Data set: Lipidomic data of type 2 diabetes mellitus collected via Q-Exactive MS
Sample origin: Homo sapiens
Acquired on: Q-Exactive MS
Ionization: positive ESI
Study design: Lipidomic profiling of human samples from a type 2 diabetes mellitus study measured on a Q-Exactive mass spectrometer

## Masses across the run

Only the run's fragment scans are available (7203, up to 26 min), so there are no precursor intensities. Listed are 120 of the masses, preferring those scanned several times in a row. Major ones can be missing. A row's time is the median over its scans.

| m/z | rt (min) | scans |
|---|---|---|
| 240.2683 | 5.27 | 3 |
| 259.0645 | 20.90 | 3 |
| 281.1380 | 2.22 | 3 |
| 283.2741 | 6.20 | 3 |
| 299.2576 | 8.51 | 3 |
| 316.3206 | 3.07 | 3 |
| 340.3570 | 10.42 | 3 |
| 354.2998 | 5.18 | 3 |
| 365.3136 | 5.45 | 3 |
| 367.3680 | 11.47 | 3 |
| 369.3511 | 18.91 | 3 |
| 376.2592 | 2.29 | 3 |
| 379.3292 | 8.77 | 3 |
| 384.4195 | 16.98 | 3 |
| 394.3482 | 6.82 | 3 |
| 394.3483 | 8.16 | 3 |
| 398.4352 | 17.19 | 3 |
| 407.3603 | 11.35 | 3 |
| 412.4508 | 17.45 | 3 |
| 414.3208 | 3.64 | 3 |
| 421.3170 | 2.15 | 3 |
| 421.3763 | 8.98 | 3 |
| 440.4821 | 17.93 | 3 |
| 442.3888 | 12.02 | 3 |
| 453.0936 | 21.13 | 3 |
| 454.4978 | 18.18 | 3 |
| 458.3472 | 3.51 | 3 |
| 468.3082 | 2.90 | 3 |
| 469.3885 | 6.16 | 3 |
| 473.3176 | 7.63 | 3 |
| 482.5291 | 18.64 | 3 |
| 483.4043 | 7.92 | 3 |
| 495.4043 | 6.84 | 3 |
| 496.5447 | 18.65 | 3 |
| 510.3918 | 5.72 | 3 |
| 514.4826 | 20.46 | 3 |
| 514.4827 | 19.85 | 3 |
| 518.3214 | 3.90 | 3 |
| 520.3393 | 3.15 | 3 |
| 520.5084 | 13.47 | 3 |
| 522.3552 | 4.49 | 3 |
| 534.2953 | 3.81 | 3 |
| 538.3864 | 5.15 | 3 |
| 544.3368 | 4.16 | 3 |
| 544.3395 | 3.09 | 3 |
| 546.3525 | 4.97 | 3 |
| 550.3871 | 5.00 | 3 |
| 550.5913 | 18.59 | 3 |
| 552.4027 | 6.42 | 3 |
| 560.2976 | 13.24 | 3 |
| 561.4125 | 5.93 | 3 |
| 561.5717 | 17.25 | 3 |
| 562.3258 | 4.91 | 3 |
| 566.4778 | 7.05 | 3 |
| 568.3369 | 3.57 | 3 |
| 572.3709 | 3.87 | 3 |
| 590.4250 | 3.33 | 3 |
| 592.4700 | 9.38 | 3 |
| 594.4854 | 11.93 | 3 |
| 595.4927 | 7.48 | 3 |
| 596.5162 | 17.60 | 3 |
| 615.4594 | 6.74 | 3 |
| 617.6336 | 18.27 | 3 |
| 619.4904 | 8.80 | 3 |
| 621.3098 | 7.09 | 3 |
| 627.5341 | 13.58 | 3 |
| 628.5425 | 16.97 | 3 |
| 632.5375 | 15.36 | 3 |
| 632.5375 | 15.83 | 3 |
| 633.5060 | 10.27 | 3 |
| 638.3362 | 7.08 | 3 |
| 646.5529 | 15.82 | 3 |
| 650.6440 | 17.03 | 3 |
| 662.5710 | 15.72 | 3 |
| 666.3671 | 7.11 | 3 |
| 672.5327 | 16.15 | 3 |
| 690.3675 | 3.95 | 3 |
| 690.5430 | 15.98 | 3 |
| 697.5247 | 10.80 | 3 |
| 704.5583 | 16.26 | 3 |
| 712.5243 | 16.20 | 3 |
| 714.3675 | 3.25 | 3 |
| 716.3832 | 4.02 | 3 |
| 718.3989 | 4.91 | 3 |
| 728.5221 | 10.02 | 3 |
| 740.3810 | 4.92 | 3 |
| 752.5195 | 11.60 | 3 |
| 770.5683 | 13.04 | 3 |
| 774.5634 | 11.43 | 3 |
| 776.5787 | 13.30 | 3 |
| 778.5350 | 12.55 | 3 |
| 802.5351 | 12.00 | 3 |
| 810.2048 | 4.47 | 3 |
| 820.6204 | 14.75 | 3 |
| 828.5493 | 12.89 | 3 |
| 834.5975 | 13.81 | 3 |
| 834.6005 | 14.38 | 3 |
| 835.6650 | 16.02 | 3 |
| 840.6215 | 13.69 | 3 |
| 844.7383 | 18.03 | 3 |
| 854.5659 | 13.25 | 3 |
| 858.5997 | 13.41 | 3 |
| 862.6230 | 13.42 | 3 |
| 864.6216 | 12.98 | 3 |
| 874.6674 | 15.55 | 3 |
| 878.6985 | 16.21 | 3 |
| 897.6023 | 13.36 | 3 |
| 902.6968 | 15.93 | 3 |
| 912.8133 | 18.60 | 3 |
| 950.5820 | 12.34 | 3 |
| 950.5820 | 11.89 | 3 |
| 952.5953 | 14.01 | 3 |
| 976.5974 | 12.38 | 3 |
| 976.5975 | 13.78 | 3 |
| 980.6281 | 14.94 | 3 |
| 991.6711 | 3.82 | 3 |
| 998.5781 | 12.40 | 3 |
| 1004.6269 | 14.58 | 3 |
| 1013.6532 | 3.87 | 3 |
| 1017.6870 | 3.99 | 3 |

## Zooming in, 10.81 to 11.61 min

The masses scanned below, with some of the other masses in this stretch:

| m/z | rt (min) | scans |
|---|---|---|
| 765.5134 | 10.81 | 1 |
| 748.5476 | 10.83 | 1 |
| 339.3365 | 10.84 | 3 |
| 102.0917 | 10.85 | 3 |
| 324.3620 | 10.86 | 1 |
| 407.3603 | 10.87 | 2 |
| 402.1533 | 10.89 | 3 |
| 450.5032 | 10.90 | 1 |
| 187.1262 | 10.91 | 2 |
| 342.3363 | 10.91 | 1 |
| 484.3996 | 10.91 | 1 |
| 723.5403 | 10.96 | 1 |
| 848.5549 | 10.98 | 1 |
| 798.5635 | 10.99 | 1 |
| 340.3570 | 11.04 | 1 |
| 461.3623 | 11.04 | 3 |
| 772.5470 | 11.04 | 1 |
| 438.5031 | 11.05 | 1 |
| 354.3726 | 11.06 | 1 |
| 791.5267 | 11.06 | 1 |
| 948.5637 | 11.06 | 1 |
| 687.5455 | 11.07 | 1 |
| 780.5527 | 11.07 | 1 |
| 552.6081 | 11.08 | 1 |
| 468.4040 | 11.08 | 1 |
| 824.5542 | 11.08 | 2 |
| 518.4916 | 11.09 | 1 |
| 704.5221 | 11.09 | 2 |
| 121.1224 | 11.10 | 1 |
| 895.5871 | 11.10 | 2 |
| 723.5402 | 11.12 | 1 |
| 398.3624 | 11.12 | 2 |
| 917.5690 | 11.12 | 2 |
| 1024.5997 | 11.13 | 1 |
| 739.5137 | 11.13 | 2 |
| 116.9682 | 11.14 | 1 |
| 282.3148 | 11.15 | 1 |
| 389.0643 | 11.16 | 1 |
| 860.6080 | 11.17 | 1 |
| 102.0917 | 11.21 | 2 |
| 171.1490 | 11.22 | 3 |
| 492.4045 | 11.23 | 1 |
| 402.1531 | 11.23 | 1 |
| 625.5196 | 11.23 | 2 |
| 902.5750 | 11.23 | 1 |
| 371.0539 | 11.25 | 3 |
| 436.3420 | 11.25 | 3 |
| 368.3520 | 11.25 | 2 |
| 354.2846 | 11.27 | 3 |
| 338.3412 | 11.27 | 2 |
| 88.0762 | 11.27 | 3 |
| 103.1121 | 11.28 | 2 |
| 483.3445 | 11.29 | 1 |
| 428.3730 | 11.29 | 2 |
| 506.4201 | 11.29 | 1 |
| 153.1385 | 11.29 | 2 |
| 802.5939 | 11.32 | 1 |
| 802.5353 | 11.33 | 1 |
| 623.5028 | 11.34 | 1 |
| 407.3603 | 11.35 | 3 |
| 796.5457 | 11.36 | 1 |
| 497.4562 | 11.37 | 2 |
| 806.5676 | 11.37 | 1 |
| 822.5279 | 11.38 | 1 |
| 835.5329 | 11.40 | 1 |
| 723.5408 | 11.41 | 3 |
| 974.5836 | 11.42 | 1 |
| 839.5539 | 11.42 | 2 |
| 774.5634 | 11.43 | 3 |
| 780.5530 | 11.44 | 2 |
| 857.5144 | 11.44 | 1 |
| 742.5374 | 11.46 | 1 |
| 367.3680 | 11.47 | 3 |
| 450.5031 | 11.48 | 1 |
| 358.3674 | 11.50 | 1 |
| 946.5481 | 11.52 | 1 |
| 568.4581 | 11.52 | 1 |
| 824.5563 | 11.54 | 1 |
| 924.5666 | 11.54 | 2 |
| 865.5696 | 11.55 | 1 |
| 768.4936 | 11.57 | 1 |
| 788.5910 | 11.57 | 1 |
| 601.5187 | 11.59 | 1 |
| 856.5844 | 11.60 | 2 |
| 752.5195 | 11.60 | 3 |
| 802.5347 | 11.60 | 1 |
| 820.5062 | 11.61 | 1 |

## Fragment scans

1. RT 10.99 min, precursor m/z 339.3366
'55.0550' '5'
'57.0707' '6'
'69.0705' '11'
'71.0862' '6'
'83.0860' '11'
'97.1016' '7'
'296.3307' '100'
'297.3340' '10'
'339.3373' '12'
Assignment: Ion formula C21H43N2O+; adduct and structure open.

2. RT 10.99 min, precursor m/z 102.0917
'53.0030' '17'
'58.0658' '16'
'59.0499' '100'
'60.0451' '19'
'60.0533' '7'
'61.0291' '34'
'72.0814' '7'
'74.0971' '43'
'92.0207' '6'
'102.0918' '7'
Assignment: Tentative composition C5H12NO+. May be an in-source fragment.
Peak formulas, by exact mass:
  102.0918 precursor
  74.0971 C4H12N+ (CO lost)
  72.0814 C4H10N+ (CH2O lost)
  60.0451 C2H6NO+ (C3H6 lost)
  59.0499 C3H7O+ (C2H5N lost)
  58.0658 C3H8N+ (C2H4O lost)

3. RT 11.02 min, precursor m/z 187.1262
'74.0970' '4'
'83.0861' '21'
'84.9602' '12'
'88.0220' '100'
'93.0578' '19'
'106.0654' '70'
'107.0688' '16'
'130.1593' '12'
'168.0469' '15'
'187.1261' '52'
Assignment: Tentatively 3-cyclohexyl-1,1-dimethylthiourea, CN(C)C(=S)NC1CCCCC1 or a related isomer (C9H18N2S, [M+H]+).
Chance of each structure for C9H18N2S [M+H]+:
  3-cyclohexyl-1,1-dimethylthiourea, CN(C)C(=S)NC1CCCCC1 0.36
  none of these 0.64
Peak formulas, by exact mass:
  187.1261 precursor
  93.0578 C6H7N+•
  88.0220 C3H6NS+ (C6H13N lost)
  83.0861 C6H11+

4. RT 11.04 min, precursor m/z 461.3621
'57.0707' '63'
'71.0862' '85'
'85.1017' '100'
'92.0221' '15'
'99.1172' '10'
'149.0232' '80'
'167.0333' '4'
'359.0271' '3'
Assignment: Tentatively CC(C)CCCCCCCCOC(=O)c1ccccc1C(=O)OCCCCCCCC(C)C or a related isomer (C29H48O4, [M+H]+). Class: Benzene and substituted derivatives.
Chance of each structure for C29H48O4 [M+H]+:
  CC(C)CCCCCCCCOC(=O)c1ccccc1C(=O)OCCCCCCCC(C)C 0.16
  1-O-decyl 2-O-undecyl benzene-1,2-dicarboxylate, CCCCCCCCCCCOC(=O)c1ccccc1C(=O)OCCCCCCCCCC 0.08
  CC(C)CCCCCCCCCCOC(=O)c1ccccc1C(=O)OCCCCCC(C)C 0.05
  1-O-decyl 2-O-(9-methyldecyl) benzene-1,2-dicarboxylate, CCCCCCCCCCOC(=O)c1ccccc1C(=O)OCCCCCCCCC(C)C 0.04
  2-O-(8-methylnonyl) 1-O-undecyl benzene-1,2-dicarboxylate, CCCCCCCCCCCOC(=O)c1ccccc1C(=O)OCCCCCCCC(C)C 0.03
  none of these 0.64
Peak formulas, by exact mass:
  149.0232 C8H5O3+
  99.1172 C7H15+
  85.1017 C6H13+
  71.0862 C5H11+
  57.0707 C4H9+

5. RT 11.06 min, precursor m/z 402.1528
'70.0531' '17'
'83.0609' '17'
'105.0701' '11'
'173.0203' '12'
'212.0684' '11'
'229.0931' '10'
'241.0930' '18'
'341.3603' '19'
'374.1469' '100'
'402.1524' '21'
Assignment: Low-mass fragments fit 105.0701 C8H9+, 83.0609 C4H7N2+.

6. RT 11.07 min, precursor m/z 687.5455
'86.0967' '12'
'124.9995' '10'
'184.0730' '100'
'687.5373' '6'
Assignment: Level 3: SM 33:2;O2 | C38H75N2O6P | [M+H]+.
Peak formulas, by exact mass:
  687.5373 precursor
  184.0730 C5H15NO4P+
  124.9995 C2H6O4P+
  86.0967 C5H12N+

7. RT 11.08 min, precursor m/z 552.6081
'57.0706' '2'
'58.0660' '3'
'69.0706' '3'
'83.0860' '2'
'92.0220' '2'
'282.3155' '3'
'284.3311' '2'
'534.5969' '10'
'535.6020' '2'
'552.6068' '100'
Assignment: Ion C37H78NO+, likely [M+H]+ of C37H77NO; structure open.
Chance of each structure for C37H77NO [M+H]+:
  CCCCCCCCCCCCCCCCCCN(C)CC(O)CCCCCCCCCCCCCCCC (in silico) 0.12
  none of these 0.88
Peak formulas, by exact mass:
  552.6068 precursor
  534.5969 C37H76N+ (H2O lost)
  284.3311 C19H42N+
  282.3155 C19H40N+
  83.0860 C6H11+
  69.0706 C5H9+
  58.0660 C3H8N+
  57.0706 C4H9+

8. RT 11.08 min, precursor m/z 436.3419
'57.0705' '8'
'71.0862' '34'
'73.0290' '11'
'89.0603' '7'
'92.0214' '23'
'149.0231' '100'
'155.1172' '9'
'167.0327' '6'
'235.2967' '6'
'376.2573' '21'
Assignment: [M+NH4]+ of C26H42O4; probably Diisononyl phthalate, CC(C)CCCCCCOC(=O)c1ccccc1C(=O)OCCCCCCC(C)C or a near isomer. Class: Benzene and substituted derivatives. This scan alone may not settle the call.
Chance of each structure for C26H42O4 [M+NH4]+:
  Diisononyl phthalate, CC(C)CCCCCCOC(=O)c1ccccc1C(=O)OCCCCCCC(C)C 0.44
  Dinonyl phthalate, CCCCCCCCCOC(=O)c1ccccc1C(=O)OCCCCCCCCC 0.07
  Bis(3,5,5-trimethylhexyl) phthalate, CC(CCOC(=O)c1ccccc1C(=O)OCCC(C)CC(C)(C)C)CC(C)(C)C 0.06
  bis(2-ethylheptyl) benzene-1,2-dicarboxylate, CCCCCC(CC)COC(=O)c1ccccc1C(=O)OCC(CC)CCCCC 0.03
  none of these 0.40
Peak formulas, by exact mass:
  149.0231 C8H5O3+
  73.0290 C3H5O2+
  71.0862 C5H11+
  57.0705 C4H9+

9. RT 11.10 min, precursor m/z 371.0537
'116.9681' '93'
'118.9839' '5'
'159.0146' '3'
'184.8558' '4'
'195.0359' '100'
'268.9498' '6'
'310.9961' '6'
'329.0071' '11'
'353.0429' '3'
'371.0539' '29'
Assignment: Reads as metal adduct ion.

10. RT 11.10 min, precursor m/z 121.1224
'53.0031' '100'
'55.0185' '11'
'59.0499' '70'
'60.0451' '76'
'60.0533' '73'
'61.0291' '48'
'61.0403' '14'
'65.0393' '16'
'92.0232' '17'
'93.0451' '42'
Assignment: Not annotated.

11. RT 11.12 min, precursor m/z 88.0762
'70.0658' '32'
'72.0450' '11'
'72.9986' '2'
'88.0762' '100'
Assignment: Ion C4H10NO+, likely [M+H]+ of C4H9NO; structure open.
Peak formulas, by exact mass:
  88.0762 precursor
  72.0450 C3H6NO+ (CH4 lost)
  70.0658 C4H8N+ (H2O lost)

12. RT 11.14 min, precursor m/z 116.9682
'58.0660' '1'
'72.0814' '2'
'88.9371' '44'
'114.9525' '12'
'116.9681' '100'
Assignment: Reads as inorganic or metal-containing ion.

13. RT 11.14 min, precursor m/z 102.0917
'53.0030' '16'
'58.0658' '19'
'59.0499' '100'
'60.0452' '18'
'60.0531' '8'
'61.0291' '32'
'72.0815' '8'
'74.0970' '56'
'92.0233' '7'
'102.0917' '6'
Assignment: Tentative composition C5H12NO+. May be an in-source fragment.
Peak formulas, by exact mass:
  102.0917 precursor
  74.0970 C4H12N+ (CO lost)
  72.0815 C4H10N+ (CH2O lost)
  60.0452 C2H6NO+ (C3H6 lost)
  59.0499 C3H7O+ (C2H5N lost)
  58.0658 C3H8N+ (C2H4O lost)

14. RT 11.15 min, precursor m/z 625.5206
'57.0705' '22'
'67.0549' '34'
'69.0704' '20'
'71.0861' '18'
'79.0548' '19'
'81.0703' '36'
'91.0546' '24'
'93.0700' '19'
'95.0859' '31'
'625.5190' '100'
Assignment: Ion C41H69O4+, likely [M+H-H2O]+ of C41H70O5; structure open. Class: Glycerolipids.
Peak formulas, by exact mass:
  625.5190 precursor
  95.0859 C7H11+
  93.0700 C7H9+
  91.0546 C7H7+
  81.0703 C6H9+
  79.0548 C6H7+
  71.0861 C5H11+
  69.0704 C5H9+
  67.0549 C5H7+
  57.0705 C4H9+

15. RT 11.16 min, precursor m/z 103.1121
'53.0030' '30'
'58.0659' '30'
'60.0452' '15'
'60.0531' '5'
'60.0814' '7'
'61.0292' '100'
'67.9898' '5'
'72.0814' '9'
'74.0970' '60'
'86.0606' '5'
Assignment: Low-mass fragments fit 74.0970 C4H12N+, 72.0814 C4H10N+, 60.0814 C3H10N+.

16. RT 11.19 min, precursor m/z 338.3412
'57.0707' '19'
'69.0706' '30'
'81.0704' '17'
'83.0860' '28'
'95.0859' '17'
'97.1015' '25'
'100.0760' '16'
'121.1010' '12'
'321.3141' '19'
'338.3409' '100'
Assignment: Tentatively the lipid FA 22:1 amide (C22H43NO, [M+H]+).
Peak formulas, by exact mass:
  338.3409 precursor
  121.1010 C9H13+
  100.0760 C5H10NO+
  97.1015 C7H13+
  95.0859 C7H11+
  83.0860 C6H11+
  81.0704 C6H9+
  69.0706 C5H9+
  57.0707 C4H9+

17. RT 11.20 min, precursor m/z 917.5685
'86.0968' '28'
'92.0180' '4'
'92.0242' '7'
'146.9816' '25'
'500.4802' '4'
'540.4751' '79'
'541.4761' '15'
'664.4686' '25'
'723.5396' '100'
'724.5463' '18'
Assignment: Low-mass fragments fit 92.0242 C4H2N3+, 86.0968 C5H12N+.

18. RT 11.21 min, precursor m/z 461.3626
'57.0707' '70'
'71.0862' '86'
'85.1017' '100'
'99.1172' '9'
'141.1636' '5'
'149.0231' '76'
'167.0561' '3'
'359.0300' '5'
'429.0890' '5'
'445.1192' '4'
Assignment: Tentatively CC(C)CCCCCCCCOC(=O)c1ccccc1C(=O)OCCCCCCCC(C)C or a related isomer (C29H48O4, [M+H]+). Class: Benzene and substituted derivatives.
Chance of each structure for C29H48O4 [M+H]+:
  CC(C)CCCCCCCCOC(=O)c1ccccc1C(=O)OCCCCCCCC(C)C 0.16
  1-O-decyl 2-O-undecyl benzene-1,2-dicarboxylate, CCCCCCCCCCCOC(=O)c1ccccc1C(=O)OCCCCCCCCCC 0.08
  CC(C)CCCCCCCCCCOC(=O)c1ccccc1C(=O)OCCCCCC(C)C 0.05
  1-O-decyl 2-O-(9-methyldecyl) benzene-1,2-dicarboxylate, CCCCCCCCCCOC(=O)c1ccccc1C(=O)OCCCCCCCCC(C)C 0.04
  2-O-(8-methylnonyl) 1-O-undecyl benzene-1,2-dicarboxylate, CCCCCCCCCCCOC(=O)c1ccccc1C(=O)OCCCCCCCC(C)C 0.03
  none of these 0.64
Peak formulas, by exact mass:
  149.0231 C8H5O3+
  141.1636 C10H21+
  99.1172 C7H15+
  85.1017 C6H13+
  71.0862 C5H11+
  57.0707 C4H9+

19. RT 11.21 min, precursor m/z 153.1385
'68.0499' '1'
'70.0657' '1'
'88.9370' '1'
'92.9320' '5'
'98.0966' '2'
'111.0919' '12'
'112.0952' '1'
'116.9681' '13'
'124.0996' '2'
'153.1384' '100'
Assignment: Ion formula C9H17N2+; adduct and structure open.

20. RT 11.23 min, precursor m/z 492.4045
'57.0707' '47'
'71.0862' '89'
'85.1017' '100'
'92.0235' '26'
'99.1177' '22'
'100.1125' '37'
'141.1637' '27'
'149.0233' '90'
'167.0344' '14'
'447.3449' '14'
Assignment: Tentative composition C30H54NO4+. Class: Benzene and substituted derivatives.
Peak formulas, by exact mass:
  167.0344 C8H7O4+
  149.0233 C8H5O3+
  141.1637 C10H21+
  99.1177 C7H15+
  85.1017 C6H13+
  71.0862 C5H11+
  57.0707 C4H9+

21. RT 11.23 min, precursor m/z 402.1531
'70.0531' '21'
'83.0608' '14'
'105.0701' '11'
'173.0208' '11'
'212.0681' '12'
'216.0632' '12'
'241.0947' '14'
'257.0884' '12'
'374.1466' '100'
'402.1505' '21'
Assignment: Low-mass fragments fit 105.0701 C8H9+, 83.0608 C4H7N2+.

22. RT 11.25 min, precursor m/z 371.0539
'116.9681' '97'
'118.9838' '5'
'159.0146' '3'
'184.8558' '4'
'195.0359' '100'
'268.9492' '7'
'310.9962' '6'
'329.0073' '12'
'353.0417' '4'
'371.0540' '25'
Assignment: Reads as metal adduct ion.

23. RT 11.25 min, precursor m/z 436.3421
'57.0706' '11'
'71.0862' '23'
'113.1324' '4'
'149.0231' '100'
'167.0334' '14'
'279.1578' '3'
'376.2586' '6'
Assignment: Ion C26H46NO4+, likely [M+NH4]+ of C26H42O4; structure open. Class: Benzene and substituted derivatives.
Chance of each structure for C26H42O4 [M+NH4]+:
  Dinonyl phthalate, CCCCCCCCCOC(=O)c1ccccc1C(=O)OCCCCCCCCC 0.11
  Octyl decyl phthalate, CCCCCCCCCCOC(=O)c1ccccc1C(=O)OCCCCCCCC 0.05
  1-O-heptyl 2-O-undecyl benzene-1,2-dicarboxylate, CCCCCCCCCCCOC(=O)c1ccccc1C(=O)OCCCCCCC 0.04
  bis(2-ethylheptyl) benzene-1,2-dicarboxylate, CCCCCC(CC)COC(=O)c1ccccc1C(=O)OCC(CC)CCCCC 0.03
  none of these 0.77
Peak formulas, by exact mass:
  167.0334 C8H7O4+
  149.0231 C8H5O3+
  113.1324 C8H17+
  71.0862 C5H11+
  57.0706 C4H9+

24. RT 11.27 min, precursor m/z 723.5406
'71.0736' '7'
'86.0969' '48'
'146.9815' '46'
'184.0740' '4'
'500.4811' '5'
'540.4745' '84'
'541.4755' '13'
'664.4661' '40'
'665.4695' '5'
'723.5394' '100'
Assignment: Ion formula C39H77N2NaO6P+; adduct and structure open.

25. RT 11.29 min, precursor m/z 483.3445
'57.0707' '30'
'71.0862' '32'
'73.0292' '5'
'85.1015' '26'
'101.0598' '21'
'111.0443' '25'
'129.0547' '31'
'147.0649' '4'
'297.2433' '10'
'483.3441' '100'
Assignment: Ion C29H48NaO4+, likely [M+Na]+ of C29H48O4; structure open. Class: Benzene and substituted derivatives. Another ion of the same compound would help confirm this.
Peak formulas, by exact mass:
  483.3441 precursor
  297.2433 C18H33O3+
  147.0649 C6H11O4+
  129.0547 C6H9O3+
  111.0443 C6H7O2+
  101.0598 C5H9O2+
  85.1015 C6H13+
  73.0292 C3H5O2+
  71.0862 C5H11+
  57.0707 C4H9+

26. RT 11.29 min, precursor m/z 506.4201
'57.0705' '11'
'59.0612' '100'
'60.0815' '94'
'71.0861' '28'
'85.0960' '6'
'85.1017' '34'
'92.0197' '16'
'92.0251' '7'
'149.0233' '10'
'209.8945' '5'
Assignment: Low-mass fragments fit 149.0233 C8H5O3+, 85.1017 C6H13+, 71.0861 C5H11+, 57.0705 C4H9+.

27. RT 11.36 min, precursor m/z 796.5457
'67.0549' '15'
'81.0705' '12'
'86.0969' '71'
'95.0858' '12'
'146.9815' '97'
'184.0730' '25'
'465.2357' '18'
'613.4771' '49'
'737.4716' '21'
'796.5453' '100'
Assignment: Probably PC 34:2;O, C42H80NO9P, as [M+Na]+.
Peak formulas, by exact mass:
  796.5453 precursor
  613.4771 C39H66O3P+
  146.9815 C2H5NaO4P+
  95.0858 C7H11+
  86.0969 C5H12N+
  81.0705 C6H9+
  67.0549 C5H7+

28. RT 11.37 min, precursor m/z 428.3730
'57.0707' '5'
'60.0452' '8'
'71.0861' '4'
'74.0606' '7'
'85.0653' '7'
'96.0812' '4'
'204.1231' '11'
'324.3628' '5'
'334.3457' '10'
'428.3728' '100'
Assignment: Ion formula C25H50NO4+; adduct and structure open.
Peak formulas, by exact mass:
  428.3728 precursor
  324.3628 C22H46N+
  204.1231 C9H18NO4+
  96.0812 C6H10N+
  85.0653 C5H9O+
  74.0606 C3H8NO+
  71.0861 C5H11+
  60.0452 C2H6NO+
  57.0707 C4H9+

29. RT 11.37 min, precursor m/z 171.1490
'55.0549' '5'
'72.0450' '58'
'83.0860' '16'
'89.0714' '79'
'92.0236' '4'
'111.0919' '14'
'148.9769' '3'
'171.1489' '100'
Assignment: Ion C9H19N2O+, likely [M+H]+ of C9H18N2O; structure open.
Chance of each structure for C9H18N2O [M+H]+:
  3-Cyclohexyl-1,1-dimethylurea, CN(C)C(=O)NC1CCCCC1 0.28
  none of these 0.72
Peak formulas, by exact mass:
  171.1489 precursor
  111.0919 C6H11N2+ (C3H8O lost)
  89.0714 C3H9N2O+ (C6H10 lost)
  83.0860 C6H11+ (C3H8N2O lost)
  72.0450 C3H6NO+ (C6H13N lost)
  55.0549 C4H7+

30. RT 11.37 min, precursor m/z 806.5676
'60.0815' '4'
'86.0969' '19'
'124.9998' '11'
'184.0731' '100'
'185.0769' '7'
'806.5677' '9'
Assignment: [M+H]+ of PC 38:6, C46H80NO8P (rule-based lipid annotation).
Peak formulas, by exact mass:
  806.5677 precursor
  184.0731 C5H15NO4P+
  124.9998 C2H6O4P+
  86.0969 C5H12N+
  60.0815 C3H10N+

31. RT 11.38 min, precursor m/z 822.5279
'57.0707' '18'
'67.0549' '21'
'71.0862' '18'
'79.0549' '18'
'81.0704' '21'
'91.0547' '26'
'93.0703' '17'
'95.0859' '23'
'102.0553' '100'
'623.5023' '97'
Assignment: Ion C45H77NO10P+, likely [M+H]+ of C45H76NO10P; structure open. Class: Glycerophospholipids.
Chance of each structure for C45H76NO10P [M+H]+:
  CCC=CCC=CCC=CCC=CCC=CCC=CCCC(=O)OC(COC(=O)CCCCCCCCCCCCCCC)COP(=O)(O)OCCNCC(=O)O (in silico) 0.15
  CCC=CCC=CCC=CCC=CCC=CCC=CCCC(=O)OC(COC(=O)CCCCCCCCCCCCCCC)COP(=O)(O)OCCN(C)C(=O)O (in silico) 0.03
  none of these 0.82
Peak formulas, by exact mass:
  102.0553 C4H8NO2+
  95.0859 C7H11+
  93.0703 C7H9+
  91.0547 C7H7+
  81.0704 C6H9+
  79.0549 C6H7+
  71.0862 C5H11+
  67.0549 C5H7+
  57.0707 C4H9+

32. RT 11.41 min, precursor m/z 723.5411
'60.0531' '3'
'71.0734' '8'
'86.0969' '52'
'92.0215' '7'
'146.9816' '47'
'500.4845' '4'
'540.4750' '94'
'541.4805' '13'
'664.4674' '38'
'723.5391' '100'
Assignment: [M+Na]+ of SM 34:2;O2, C39H77N2O6P.
Peak formulas, by exact mass:
  723.5391 precursor
  664.4674 C36H68NNaO6P+ (C3H9N lost)
  540.4750 C34H63NNaO2+
  146.9816 C2H5NaO4P+
  86.0969 C5H12N+

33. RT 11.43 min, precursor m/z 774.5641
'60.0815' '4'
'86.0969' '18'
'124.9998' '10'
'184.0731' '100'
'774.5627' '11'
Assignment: Appears at about the same time as scan 27, and the two masses fit one molecule, C42H80NO9P, as [M+Na]+ there and [M+H]+ here. So this ion is probably C42H81NO9P+.
Peak formulas, by exact mass:
  774.5627 precursor
  184.0731 C5H15NO4P+
  124.9998 C2H6O4P+
  86.0969 C5H12N+

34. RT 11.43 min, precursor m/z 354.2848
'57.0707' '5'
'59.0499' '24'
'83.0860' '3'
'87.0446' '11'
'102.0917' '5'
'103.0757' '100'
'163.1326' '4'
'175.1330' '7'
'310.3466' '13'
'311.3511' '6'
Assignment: Ion C17H40NO6+, likely [M+NH4]+ of C17H36O6; structure open. Class: Organooxygen compounds.
Chance of each structure for C17H36O6 [M+NH4]+:
  CCCCOCCOCCOCOCCOCCOCCCC 0.42
  none of these 0.58
Peak formulas, by exact mass:
  175.1330 C9H19O3+
  103.0757 C5H11O2+
  87.0446 C4H7O2+
  59.0499 C3H7O+
  57.0707 C4H9+

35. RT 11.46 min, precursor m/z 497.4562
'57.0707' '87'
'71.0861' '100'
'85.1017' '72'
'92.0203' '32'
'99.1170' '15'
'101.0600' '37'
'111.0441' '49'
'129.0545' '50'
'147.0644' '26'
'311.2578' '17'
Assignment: Ion formula C31H61O4+; adduct and structure open. Class: Fatty Acyls.
Peak formulas, by exact mass:
  311.2578 C19H35O3+
  129.0545 C6H9O3+
  111.0441 C6H7O2+
  101.0600 C5H9O2+
  99.1170 C7H15+
  85.1017 C6H13+
  71.0861 C5H11+
  57.0707 C4H9+

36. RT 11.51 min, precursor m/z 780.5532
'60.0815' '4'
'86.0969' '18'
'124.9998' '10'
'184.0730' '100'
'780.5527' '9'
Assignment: PC 36:5, C44H78NO8P, [M+H]+; phosphatidylcholine by its class-specific fragments. Only the total of carbons and double bonds is known.
Peak formulas, by exact mass:
  780.5527 precursor
  184.0730 C5H15NO4P+
  124.9998 C2H6O4P+
  86.0969 C5H12N+

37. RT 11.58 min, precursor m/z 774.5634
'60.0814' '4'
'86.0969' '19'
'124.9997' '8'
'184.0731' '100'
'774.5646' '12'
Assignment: This mass peaks at the same time as that of scan 27, and together they fit one molecule, C42H80NO9P, as [M+Na]+ there and [M+H]+ here. That would make the ion C42H81NO9P+.
Peak formulas, by exact mass:
  774.5646 precursor
  184.0731 C5H15NO4P+
  124.9997 C2H6O4P+
  86.0969 C5H12N+
  60.0814 C3H10N+

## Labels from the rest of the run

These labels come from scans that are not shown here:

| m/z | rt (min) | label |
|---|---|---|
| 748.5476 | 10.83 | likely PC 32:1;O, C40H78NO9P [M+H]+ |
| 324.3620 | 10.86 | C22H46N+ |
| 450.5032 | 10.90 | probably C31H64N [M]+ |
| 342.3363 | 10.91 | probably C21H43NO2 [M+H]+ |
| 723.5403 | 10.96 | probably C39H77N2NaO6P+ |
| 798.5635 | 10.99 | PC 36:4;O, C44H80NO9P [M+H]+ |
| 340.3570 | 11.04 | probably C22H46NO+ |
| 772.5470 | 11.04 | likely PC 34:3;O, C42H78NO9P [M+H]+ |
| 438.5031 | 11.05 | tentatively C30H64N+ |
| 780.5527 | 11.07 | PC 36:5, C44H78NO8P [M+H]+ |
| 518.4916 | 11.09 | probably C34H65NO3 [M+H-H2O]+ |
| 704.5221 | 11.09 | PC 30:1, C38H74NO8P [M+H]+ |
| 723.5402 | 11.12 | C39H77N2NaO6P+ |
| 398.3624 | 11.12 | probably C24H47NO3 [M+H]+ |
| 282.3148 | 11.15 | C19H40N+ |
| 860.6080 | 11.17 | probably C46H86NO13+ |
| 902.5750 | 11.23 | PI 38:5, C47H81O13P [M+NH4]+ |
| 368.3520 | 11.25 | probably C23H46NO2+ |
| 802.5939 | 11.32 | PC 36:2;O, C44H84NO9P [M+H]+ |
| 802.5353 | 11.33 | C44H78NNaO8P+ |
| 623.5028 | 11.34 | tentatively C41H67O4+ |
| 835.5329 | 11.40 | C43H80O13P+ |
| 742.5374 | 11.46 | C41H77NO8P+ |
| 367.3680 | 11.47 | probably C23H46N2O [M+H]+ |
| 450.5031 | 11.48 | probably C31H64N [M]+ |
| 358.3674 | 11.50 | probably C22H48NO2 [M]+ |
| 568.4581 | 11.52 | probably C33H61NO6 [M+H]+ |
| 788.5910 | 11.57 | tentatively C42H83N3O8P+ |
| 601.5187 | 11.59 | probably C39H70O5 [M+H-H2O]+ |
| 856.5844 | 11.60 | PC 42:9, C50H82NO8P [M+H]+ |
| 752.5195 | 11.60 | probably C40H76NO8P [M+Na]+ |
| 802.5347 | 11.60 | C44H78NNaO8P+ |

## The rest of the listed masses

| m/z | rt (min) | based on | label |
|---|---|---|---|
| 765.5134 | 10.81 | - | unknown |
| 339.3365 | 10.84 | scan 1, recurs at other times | probably C21H43N2O+ (perhaps background, or a peak's tail) |
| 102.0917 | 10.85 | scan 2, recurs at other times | tentatively C5H12NO+ (perhaps background, or a peak's tail) |
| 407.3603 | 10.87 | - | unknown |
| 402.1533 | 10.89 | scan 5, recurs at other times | unknown (perhaps background, or a peak's tail) |
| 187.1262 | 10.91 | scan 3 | tentatively 3-cyclohexyl-1,1-dimethylthiourea or an isomer, C9H18N2S [M+H]+ |
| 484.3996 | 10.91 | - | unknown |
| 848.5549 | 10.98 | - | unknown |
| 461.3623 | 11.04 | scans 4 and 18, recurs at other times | tentatively CC(C)CCCCCCCCOC(=O)c1ccccc1C(=O)OCCCCCCCC(C)C or an isomer, C29H48O4 [M+H]+, usually a lab contaminant (perhaps background, or a peak's tail) |
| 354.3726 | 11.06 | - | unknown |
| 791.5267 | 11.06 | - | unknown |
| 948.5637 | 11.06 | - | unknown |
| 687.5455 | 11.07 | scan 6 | SM 33:2;O2, C38H75N2O6P [M+H]+ |
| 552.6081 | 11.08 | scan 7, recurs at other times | probably C37H77NO [M+H]+ (perhaps background, or a peak's tail) |
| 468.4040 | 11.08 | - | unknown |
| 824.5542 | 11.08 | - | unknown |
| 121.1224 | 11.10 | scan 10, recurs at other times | unknown (perhaps background, or a peak's tail) |
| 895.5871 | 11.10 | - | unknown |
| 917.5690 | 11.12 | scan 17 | unknown |
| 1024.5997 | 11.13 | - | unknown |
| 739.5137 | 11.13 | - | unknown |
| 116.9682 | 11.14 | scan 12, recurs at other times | probably an inorganic or metal-containing ion (perhaps background, or a peak's tail) |
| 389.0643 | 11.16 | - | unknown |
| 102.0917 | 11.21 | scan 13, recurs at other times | tentatively C5H12NO+ (perhaps background, or a peak's tail) |
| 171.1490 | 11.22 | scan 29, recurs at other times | probably C9H18N2O [M+H]+ (perhaps background, or a peak's tail) |
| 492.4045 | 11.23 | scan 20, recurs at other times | tentatively C30H54NO4+ (perhaps background, or a peak's tail) |
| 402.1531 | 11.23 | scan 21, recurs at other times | unknown (perhaps background, or a peak's tail) |
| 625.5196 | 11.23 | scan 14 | probably C41H70O5 [M+H-H2O]+ |
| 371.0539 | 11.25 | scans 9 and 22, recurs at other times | probably a metal adduct ion (perhaps background, or a peak's tail) |
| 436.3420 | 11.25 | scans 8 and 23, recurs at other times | likely Diisononyl phthalate or an isomer, C26H42O4 [M+NH4]+, usually a lab contaminant (perhaps background, or a peak's tail) |
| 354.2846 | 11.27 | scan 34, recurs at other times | probably C17H36O6 [M+NH4]+ (perhaps background, or a peak's tail) |
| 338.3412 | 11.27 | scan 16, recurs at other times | tentatively FA 22:1 amide, C22H43NO [M+H]+, usually a lab contaminant (perhaps background, or a peak's tail) |
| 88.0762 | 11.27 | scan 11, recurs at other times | probably C4H9NO [M+H]+ (perhaps background, or a peak's tail) |
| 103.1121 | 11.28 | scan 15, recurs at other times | unknown (perhaps background, or a peak's tail) |
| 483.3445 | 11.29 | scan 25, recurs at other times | probably C29H48O4 [M+Na]+ (perhaps background, or a peak's tail) |
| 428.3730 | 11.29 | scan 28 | C25H50NO4+ |
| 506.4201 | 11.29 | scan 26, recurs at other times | unknown (perhaps background, or a peak's tail) |
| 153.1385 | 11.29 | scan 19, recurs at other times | probably C9H17N2+ (perhaps background, or a peak's tail) |
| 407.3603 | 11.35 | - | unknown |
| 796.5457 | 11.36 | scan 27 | likely PC 34:2;O, C42H80NO9P [M+Na]+ |
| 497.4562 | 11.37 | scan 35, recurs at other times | C31H61O4+ (perhaps background, or a peak's tail) |
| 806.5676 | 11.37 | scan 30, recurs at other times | PC 38:6, C46H80NO8P [M+H]+ (perhaps background, or a peak's tail) |
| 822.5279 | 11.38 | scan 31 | probably C45H76NO10P [M+H]+ |
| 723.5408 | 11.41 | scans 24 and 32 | SM 34:2;O2, C39H77N2O6P [M+Na]+ |
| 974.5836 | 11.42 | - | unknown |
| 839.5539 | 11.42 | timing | probably [M+NH4]+ of the molecule that gives 822.5279 (C45H76NO10P) |
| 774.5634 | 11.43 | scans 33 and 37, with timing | probably [M+H]+ of the molecule that gives 796.5457 (likely PC 34:2;O) |
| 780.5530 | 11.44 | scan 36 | PC 36:5, C44H78NO8P [M+H]+ |
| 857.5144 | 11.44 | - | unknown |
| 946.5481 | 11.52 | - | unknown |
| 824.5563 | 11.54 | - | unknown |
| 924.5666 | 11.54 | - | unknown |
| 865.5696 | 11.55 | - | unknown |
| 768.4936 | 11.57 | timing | probably [M+K]+ of the molecule that gives 752.5195 (C40H76NO8P) |
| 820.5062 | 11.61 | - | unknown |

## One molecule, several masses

- At 11.36 min, 2 masses probably come from one molecule, likely PC 34:2;O (C42H80NO9P): 796.5457 [M+Na]+ and 774.5634 [M+H]+.
- At 11.38 min, 2 masses probably come from one molecule, C45H76NO10P: 822.5279 [M+H]+ and 839.5539 [M+NH4]+.
- At 11.60 min, 2 masses probably come from one molecule, C40H76NO8P: 752.5195 [M+Na]+ and 768.4936 [M+K]+.